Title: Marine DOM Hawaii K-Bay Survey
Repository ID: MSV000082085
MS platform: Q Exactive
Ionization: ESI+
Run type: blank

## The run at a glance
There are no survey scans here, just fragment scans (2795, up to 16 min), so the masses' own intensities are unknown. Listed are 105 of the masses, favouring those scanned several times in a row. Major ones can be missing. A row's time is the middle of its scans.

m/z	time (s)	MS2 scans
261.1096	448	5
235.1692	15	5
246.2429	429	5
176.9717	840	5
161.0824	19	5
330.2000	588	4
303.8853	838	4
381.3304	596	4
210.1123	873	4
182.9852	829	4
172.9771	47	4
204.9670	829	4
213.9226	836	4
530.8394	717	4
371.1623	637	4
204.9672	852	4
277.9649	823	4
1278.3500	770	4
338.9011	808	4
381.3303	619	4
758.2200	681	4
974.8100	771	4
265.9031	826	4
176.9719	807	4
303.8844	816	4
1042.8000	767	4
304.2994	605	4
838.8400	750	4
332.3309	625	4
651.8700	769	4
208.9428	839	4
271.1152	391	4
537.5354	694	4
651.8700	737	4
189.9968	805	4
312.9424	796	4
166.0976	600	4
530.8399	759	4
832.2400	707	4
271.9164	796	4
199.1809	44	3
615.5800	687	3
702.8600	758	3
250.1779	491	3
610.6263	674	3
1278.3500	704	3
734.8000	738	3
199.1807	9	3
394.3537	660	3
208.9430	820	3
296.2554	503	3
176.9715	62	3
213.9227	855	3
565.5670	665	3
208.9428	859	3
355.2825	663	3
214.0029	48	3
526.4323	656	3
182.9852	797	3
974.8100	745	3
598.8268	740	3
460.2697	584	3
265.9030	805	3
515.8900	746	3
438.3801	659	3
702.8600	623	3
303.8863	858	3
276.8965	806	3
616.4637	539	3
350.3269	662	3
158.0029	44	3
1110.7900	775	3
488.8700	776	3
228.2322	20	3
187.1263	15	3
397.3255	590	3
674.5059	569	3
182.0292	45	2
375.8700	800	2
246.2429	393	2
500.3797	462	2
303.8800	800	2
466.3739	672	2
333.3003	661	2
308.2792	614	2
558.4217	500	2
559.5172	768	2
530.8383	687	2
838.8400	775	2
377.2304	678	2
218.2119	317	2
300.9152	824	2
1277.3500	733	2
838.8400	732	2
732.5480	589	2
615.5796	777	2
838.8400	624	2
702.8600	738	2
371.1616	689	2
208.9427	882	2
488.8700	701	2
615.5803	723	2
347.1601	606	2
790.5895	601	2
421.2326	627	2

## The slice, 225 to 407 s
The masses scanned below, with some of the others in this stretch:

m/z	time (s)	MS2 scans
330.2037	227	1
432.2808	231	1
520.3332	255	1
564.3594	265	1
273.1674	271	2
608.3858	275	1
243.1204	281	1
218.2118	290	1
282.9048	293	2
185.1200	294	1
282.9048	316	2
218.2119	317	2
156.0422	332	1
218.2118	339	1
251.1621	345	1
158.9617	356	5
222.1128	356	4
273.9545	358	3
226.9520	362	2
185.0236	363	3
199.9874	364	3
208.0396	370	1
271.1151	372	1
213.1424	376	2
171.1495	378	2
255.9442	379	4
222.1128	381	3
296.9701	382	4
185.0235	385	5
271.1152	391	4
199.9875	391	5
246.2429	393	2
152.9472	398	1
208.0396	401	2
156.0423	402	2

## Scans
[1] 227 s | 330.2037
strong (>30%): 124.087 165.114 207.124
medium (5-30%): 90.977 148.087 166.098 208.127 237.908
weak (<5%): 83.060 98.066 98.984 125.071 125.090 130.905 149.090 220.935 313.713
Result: No confident formula. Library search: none.

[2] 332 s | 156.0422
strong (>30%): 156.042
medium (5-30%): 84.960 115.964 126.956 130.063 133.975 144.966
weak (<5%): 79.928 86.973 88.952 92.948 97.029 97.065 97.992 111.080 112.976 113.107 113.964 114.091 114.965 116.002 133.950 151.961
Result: No confident formula. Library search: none.

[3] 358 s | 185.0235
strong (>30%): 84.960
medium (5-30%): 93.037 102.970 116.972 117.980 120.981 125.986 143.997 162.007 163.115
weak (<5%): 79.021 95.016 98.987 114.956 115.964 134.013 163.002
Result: Probably not a sample metabolite as such: calcium adduct ion, CaC5H9N2O3+.

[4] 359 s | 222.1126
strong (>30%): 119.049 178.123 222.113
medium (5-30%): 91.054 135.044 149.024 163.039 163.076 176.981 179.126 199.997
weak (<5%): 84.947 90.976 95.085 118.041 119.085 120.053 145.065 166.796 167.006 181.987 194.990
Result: Ion formula probably C12H16NO3+.
Peak formulas, by exact mass:
91.054 = C7H7+
119.049 = C8H7O+
135.044 = C8H7O2+
145.065 = C10H9O+
149.024 = C8H5O3+
163.039 = C9H7O3+
163.076 = C10H11O2+
178.123 = C11H16NO+
222.113 = precursor

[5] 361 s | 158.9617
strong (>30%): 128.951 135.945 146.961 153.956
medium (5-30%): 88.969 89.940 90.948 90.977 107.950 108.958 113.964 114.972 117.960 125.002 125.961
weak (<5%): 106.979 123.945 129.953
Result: Likely salt cluster ion.

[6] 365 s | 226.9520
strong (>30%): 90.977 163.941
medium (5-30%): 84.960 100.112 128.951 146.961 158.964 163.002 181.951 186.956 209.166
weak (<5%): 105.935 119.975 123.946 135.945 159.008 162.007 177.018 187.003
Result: Likely salt cluster ion.

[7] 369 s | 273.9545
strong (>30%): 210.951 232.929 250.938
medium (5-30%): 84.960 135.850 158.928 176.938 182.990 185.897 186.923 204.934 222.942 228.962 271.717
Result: Likely inorganic or metal-containing ion.

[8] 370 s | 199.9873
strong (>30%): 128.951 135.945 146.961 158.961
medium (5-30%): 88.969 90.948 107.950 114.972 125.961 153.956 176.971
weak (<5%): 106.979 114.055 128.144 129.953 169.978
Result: Likely inorganic or metal-containing ion.

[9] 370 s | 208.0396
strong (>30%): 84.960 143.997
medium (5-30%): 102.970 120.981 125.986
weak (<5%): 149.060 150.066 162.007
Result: Probably not a sample metabolite as such: calcium adduct ion, CaC7H10N3O2+.

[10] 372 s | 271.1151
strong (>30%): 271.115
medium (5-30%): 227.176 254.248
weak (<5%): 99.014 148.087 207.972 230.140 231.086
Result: The ion is C11H20NaO6+. Another ion of the same compound would help confirm this.

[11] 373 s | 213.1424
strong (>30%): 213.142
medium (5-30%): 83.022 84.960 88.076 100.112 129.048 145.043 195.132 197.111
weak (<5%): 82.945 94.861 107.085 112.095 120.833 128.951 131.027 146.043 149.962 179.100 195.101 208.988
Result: Precursor loses H2O to 195.132. No confident formula. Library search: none.

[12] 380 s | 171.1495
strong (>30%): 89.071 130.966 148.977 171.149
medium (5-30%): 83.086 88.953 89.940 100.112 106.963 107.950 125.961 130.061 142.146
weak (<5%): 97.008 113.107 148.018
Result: C9H19N2O+; most likely C9H18N2O as [M+H]+. No structure assigned. Much of the strong signal is not assigned to this ion.

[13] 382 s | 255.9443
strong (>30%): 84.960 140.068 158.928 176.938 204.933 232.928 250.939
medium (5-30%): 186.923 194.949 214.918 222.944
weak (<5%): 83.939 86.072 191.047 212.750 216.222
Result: Likely inorganic or metal-containing ion.

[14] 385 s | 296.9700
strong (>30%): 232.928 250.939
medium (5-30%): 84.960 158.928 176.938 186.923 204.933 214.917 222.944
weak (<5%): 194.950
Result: Likely inorganic or metal-containing ion.

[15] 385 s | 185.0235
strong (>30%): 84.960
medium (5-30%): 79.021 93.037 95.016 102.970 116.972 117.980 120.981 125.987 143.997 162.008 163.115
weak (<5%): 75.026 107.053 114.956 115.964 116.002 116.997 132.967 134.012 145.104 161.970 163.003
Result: Probably not a sample metabolite as such: calcium adduct ion, CaC5H9N2O3+. This scan alone may not settle the call.

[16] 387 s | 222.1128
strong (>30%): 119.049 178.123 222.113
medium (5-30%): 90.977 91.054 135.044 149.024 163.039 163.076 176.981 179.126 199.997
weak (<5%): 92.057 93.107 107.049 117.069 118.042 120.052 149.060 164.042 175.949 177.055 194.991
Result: Ion formula probably C12H16NO3+.
Peak formulas, by exact mass:
91.054 = C7H7+
107.049 = C7H7O+
117.069 = C9H9+
119.049 = C8H7O+
135.044 = C8H7O2+
149.024 = C8H5O3+
149.060 = C9H9O2+
163.039 = C9H7O3+
163.076 = C10H11O2+
177.055 = C10H9O3+
178.123 = C11H16NO+
222.113 = precursor

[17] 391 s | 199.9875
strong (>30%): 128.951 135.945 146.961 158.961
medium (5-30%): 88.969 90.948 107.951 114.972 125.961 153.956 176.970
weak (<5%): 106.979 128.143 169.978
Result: Likely inorganic or metal-containing ion.

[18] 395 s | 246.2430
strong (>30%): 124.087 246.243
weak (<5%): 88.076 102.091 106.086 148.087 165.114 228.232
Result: The ion is C14H32NO2+.

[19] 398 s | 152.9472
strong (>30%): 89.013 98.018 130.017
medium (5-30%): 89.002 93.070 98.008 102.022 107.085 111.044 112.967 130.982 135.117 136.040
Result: No confident formula. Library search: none.

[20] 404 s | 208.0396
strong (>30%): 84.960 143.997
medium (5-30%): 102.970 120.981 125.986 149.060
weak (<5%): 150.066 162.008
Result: Probably not a sample metabolite as such: calcium adduct ion, CaC7H10N3O2+.

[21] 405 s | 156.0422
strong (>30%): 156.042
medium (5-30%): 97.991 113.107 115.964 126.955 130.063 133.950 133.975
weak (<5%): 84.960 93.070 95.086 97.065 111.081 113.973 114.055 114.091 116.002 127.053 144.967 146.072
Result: No confident formula. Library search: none.

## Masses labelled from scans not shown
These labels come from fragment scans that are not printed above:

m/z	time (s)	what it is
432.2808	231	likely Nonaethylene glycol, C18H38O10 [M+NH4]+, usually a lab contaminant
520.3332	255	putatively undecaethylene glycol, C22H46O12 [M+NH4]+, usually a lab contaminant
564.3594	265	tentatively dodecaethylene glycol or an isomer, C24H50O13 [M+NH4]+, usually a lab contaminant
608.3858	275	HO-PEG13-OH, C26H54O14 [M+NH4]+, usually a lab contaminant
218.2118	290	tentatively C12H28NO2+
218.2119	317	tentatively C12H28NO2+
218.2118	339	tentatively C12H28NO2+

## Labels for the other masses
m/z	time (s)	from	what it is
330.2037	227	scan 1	unknown
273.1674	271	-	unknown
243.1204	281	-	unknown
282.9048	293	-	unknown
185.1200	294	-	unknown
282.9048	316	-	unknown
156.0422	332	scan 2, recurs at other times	unknown (perhaps background, or a peak's tail)
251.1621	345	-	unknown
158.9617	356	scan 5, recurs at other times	probably a salt cluster ion (perhaps background, or a peak's tail)
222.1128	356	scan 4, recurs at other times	tentatively C12H16NO3+ (perhaps background, or a peak's tail)
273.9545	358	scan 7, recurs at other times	probably an inorganic or metal-containing ion (perhaps background, or a peak's tail)
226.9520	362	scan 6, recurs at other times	probably a salt cluster ion (perhaps background, or a peak's tail)
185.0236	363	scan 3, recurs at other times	probably a calcium adduct ion (perhaps background, or a peak's tail)
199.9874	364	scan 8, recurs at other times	probably an inorganic or metal-containing ion (perhaps background, or a peak's tail)
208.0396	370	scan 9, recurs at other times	probably a calcium adduct ion (perhaps background, or a peak's tail)
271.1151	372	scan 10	probably C11H20NaO6+
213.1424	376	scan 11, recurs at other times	unknown (perhaps background, or a peak's tail)
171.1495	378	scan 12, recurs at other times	probably C9H18N2O [M+H]+ (the spectrum may be mixed) (perhaps background, or a peak's tail)
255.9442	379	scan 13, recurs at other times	probably an inorganic or metal-containing ion (perhaps background, or a peak's tail)
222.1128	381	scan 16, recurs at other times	tentatively C12H16NO3+ (perhaps background, or a peak's tail)
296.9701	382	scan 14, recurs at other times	probably an inorganic or metal-containing ion (perhaps background, or a peak's tail)
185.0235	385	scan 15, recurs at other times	probably a calcium adduct ion (perhaps background, or a peak's tail)
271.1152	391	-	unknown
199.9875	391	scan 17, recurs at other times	probably an inorganic or metal-containing ion (perhaps background, or a peak's tail)
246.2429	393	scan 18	probably C14H32NO2+
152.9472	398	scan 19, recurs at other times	unknown (perhaps background, or a peak's tail)
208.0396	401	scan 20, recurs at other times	probably a calcium adduct ion (perhaps background, or a peak's tail)
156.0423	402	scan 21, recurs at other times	unknown (perhaps background, or a peak's tail)